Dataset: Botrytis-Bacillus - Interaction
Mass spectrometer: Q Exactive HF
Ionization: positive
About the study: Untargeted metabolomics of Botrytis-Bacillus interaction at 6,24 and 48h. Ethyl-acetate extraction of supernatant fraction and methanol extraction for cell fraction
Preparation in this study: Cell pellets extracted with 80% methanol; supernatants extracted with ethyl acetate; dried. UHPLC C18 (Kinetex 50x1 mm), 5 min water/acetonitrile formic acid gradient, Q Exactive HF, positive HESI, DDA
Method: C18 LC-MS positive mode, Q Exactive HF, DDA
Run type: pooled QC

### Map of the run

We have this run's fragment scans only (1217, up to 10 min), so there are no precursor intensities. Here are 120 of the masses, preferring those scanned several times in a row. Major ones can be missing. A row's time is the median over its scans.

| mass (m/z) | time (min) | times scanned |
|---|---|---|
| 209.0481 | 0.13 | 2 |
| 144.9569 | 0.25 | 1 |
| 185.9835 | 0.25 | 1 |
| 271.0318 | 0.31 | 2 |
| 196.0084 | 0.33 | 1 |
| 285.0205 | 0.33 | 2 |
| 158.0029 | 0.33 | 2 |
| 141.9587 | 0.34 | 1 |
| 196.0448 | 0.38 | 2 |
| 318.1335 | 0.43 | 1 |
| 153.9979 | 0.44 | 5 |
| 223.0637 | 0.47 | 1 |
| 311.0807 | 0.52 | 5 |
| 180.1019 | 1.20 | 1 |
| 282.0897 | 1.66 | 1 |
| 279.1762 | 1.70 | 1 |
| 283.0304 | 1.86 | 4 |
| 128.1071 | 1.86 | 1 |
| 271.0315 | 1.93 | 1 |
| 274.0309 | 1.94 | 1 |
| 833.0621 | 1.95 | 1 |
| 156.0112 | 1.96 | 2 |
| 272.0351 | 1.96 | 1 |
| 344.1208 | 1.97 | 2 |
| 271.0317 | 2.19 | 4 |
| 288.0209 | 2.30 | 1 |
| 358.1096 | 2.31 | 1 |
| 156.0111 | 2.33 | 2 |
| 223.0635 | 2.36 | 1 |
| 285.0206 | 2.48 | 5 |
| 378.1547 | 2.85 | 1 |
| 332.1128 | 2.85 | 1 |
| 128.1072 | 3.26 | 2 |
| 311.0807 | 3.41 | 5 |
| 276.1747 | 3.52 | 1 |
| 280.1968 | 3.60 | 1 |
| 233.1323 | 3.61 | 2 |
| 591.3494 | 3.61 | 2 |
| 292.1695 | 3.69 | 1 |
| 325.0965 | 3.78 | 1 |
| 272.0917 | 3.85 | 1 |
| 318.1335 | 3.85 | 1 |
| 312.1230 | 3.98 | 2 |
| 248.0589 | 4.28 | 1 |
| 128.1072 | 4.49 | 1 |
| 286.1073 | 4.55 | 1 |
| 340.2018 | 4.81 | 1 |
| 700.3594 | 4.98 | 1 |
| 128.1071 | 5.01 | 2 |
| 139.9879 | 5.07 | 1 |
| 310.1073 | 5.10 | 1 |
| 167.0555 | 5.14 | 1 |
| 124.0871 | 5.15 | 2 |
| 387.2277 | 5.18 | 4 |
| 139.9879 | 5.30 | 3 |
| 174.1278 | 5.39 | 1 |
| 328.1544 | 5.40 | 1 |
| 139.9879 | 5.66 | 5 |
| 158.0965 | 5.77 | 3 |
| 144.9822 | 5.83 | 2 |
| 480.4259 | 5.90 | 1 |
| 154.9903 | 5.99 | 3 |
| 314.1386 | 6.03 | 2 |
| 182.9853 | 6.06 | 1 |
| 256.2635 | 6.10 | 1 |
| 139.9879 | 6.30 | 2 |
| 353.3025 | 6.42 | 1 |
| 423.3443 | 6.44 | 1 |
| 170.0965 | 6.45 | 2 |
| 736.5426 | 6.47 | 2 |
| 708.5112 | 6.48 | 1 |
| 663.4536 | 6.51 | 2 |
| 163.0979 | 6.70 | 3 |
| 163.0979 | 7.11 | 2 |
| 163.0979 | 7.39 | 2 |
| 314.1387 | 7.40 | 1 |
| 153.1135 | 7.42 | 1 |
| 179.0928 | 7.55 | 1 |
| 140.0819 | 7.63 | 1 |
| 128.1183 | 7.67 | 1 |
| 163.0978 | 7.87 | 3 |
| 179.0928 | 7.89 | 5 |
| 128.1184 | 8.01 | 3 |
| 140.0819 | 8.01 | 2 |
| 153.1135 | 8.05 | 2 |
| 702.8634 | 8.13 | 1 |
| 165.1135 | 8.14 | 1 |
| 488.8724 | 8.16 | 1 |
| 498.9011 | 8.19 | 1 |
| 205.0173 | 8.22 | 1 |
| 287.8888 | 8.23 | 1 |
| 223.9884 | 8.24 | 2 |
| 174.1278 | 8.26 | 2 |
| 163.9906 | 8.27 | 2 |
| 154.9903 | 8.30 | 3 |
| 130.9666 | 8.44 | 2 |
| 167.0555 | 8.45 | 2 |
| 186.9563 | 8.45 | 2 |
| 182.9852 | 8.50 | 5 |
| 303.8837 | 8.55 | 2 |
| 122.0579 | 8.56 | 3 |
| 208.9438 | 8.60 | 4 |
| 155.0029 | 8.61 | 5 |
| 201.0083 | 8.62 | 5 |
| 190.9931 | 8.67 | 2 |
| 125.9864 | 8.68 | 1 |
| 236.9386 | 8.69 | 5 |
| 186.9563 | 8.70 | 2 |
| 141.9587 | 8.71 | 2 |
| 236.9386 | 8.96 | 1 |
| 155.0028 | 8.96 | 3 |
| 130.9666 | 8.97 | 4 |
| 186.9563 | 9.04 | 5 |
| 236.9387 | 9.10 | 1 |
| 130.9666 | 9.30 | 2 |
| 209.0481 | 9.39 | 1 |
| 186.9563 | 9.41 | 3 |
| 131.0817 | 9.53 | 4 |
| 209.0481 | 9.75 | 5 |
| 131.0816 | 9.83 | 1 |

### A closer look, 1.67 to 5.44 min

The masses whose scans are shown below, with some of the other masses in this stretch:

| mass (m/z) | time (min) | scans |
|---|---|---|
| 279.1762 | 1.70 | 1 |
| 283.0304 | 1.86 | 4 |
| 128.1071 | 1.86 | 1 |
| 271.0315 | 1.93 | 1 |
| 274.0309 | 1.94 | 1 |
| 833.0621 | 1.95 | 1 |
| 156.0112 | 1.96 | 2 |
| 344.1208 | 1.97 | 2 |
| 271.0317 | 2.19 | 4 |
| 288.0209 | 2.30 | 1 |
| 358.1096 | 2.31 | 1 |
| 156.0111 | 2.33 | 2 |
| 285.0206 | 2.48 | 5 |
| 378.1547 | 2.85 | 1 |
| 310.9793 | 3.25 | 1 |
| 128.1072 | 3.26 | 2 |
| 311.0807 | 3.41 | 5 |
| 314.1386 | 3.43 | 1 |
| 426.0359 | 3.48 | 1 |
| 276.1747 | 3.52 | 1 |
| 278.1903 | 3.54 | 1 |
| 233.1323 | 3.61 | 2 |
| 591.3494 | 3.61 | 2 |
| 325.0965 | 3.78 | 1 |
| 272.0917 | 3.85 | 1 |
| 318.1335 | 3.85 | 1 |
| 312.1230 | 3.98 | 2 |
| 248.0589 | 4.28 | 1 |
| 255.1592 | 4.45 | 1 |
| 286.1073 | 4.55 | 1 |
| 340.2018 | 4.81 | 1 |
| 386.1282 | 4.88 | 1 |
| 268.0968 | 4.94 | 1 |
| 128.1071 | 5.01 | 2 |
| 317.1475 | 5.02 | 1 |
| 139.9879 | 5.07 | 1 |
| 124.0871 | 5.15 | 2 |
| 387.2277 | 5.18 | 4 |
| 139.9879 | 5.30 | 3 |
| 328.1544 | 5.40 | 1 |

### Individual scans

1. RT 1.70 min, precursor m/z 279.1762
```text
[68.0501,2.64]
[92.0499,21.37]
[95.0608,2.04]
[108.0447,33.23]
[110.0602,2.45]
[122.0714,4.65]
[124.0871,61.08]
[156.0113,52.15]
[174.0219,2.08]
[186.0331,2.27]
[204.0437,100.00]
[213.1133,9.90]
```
Unassigned.

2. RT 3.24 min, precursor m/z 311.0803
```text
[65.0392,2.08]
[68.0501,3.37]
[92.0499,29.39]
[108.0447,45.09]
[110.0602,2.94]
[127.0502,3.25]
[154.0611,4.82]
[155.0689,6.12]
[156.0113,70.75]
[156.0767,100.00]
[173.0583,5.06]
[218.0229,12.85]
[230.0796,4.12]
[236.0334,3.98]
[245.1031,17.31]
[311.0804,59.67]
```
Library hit: Sulfadimethoxine; C12H14N4O4S; [M+H]+; COc1cc(NS(=O)(=O)c2ccc(N)cc2)nc(OC)n1. Ambiguous: Sulfadoxine (COc1ncnc(NS(=O)(=O)c2ccc(N)cc2)c1OC) fits too.

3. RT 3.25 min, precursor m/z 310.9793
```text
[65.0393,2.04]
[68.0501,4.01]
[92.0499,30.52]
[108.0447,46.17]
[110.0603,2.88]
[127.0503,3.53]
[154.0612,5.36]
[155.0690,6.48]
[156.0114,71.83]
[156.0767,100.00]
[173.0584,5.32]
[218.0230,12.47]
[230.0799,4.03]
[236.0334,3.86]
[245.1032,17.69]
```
By mass alone: 108.0447 C6H6NO+, 92.0499 C6H6N+.

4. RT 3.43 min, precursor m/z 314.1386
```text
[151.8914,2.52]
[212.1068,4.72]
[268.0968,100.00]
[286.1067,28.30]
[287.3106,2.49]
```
[M+H]+ of C18H19NO4: Coumarin 314, CCOC(=O)c1cc2cc3c4c(c2oc1=O)CCCN4CCC3, or an isomer much like it. (p = 0.95). Likely class: Coumarins and derivatives.
Structure candidates for C18H19NO4 [M+H]+, most likely first: Coumarin 314, CCOC(=O)c1cc2cc3c4c(c2oc1=O)CCCN4CCC3 (45%); something else (55%)

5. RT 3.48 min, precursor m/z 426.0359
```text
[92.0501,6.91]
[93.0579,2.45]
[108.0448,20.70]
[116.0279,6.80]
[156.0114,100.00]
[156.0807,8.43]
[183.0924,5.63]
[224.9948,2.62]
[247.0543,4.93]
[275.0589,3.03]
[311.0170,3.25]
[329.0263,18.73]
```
C15H16N5O4S3+; most likely C15H15N5O4S3 as [M+H]+. No structure assigned. (p = 1.00). Likely class: Benzene and substituted derivatives.
Structure candidates for C15H15N5O4S3 [M+H]+, most likely first: Cc1nnc(NS(=O)(=O)c2ccc(NS(=O)(=O)c3ccc(N)cc3)cc2)s1 (in silico) (22%); something else (78%)

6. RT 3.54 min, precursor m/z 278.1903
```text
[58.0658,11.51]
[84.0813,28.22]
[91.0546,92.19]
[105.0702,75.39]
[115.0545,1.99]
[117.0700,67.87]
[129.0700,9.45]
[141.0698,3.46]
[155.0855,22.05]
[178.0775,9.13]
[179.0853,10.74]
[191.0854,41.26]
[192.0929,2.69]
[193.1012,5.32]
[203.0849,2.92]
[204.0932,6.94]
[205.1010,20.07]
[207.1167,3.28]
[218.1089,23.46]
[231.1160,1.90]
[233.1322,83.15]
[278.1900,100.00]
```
Composition C20H24N+; not identified further. (p = 1.00) Likely class: Dibenzocycloheptenes.

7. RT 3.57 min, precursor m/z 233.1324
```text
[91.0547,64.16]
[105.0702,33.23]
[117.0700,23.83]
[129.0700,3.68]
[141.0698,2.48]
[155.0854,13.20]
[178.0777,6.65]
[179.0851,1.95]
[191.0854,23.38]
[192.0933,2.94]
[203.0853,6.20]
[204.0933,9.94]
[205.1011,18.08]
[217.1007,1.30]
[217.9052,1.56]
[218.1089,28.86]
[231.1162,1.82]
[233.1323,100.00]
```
Composition C18H17+; not identified further. (p = 1.00)

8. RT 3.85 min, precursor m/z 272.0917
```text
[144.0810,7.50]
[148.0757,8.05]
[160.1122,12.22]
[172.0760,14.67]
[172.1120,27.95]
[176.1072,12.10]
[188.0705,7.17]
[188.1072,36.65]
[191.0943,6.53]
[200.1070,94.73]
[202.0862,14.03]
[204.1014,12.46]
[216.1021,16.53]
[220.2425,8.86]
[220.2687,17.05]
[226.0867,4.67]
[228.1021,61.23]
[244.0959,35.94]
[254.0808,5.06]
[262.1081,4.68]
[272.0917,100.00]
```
Composition C15H14NO4+; not identified further. (p = 0.99)

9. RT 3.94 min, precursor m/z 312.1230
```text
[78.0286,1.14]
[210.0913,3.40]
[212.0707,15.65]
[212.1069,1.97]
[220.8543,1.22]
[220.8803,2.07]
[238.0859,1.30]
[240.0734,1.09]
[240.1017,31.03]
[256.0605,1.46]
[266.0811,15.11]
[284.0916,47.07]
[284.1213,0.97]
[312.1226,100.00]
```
Composition C18H18NO4+; not identified further. (p = 1.00)

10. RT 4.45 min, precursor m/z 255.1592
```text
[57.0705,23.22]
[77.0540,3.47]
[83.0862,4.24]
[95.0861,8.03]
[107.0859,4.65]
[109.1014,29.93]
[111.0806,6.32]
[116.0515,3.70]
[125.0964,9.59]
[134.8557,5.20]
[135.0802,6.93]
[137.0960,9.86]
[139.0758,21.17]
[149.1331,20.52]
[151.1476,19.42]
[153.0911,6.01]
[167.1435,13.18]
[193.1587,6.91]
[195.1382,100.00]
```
C14H23O4+; most likely C14H22O4 as [M+H]+. No structure assigned. (p = 0.90)

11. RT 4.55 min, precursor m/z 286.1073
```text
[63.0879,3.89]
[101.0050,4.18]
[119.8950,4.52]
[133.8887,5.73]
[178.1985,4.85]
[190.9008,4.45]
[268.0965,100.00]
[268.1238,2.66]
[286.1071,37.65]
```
C16H16NO4+; most likely C16H15NO4 as [M+H]+. No structure assigned. (p = 0.95).
Structure candidates for C16H15NO4 [M+H]+, most likely first: Coumarin 343, O=C(O)c1cc2cc3c4c(c2oc1=O)CCCN4CCC3 (46%); something else (54%)

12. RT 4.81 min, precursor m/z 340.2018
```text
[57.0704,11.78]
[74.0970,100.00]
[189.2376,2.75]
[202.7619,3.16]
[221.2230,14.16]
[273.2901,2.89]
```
Tentative composition C20H26N3O2+. (p = 0.65)

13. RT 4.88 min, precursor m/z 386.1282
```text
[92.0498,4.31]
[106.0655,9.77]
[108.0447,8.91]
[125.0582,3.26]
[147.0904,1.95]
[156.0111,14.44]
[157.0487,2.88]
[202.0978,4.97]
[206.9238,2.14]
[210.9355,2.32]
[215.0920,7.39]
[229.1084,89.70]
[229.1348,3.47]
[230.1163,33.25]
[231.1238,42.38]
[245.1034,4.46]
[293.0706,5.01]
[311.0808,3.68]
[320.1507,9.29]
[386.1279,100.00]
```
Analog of Sulfapyrazole (Cc1cc(NS(=O)(=O)c2ccc(N)cc2)n(-c2ccccc2)n1); mass difference +57.0215, +C2H3NO. Likely C18H19N5O3S, observed as [M+H]+. The scaffold is a hypothesis.

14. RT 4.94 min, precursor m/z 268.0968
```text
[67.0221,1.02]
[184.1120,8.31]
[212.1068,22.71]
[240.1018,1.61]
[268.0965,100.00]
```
Composition C16H14NO3+; not identified further. (p = 1.00) Likely class: Coumarins and derivatives.

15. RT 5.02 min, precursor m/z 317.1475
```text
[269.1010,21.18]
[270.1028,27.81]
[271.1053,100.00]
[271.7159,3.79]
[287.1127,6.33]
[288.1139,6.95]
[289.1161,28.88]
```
Neutral losses: C2H4 to 289.1161, C2H6O to 271.1053.

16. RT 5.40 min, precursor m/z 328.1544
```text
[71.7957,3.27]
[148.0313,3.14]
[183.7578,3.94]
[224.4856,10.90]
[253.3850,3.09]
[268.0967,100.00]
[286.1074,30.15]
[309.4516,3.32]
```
Neutral losses: C3H6 to 286.1074. C19H22NO4+; most likely C19H21NO4 as [M+H]+. No structure assigned. (p = 0.90)

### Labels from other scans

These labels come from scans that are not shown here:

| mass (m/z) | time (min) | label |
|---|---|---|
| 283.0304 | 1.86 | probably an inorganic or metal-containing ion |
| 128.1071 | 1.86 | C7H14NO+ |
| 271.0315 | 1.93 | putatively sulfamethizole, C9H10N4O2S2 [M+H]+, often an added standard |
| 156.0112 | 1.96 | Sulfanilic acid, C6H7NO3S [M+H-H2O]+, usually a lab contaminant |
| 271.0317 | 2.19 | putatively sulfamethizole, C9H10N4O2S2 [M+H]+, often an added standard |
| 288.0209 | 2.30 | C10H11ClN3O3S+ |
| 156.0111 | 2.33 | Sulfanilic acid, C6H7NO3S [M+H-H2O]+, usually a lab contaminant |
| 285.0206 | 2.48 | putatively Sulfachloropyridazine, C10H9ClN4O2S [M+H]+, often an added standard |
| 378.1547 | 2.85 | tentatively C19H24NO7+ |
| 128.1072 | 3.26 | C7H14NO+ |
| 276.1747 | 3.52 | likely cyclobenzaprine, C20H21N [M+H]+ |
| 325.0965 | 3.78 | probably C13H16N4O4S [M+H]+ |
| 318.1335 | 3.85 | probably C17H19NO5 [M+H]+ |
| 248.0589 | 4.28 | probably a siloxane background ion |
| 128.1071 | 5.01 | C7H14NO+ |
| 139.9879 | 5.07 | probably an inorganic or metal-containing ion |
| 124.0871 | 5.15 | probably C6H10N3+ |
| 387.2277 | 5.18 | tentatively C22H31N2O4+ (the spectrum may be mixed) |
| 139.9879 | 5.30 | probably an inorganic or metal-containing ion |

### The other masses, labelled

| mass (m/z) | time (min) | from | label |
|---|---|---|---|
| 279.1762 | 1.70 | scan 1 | unknown |
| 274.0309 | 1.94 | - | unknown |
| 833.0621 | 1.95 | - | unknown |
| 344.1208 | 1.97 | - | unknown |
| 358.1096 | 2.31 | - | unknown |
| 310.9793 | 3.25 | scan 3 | unknown |
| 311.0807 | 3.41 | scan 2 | putatively Sulfadimethoxine or an isomer, C12H14N4O4S [M+H]+, often an added standard |
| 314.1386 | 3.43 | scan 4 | Coumarin 314 or an isomer, C18H19NO4 [M+H]+, usually a lab contaminant |
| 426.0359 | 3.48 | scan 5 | probably C15H15N5O4S3 [M+H]+ |
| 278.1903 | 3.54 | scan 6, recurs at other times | C20H24N+ (perhaps background, or a peak's tail) |
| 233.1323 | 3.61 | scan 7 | C18H17+ |
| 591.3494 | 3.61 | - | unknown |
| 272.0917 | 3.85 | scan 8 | C15H14NO4+ |
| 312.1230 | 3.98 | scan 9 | C18H18NO4+ |
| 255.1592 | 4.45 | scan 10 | probably C14H22O4 [M+H]+ |
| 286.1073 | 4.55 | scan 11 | probably C16H15NO4 [M+H]+ |
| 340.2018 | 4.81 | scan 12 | tentatively C20H26N3O2+ |
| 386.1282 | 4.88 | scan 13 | probably C18H19N5O3S [M+H]+ |
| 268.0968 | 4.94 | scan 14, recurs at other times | C16H14NO3+ (perhaps background, or a peak's tail) |
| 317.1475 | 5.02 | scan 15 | unknown |
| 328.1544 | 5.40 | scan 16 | probably C19H21NO4 [M+H]+ |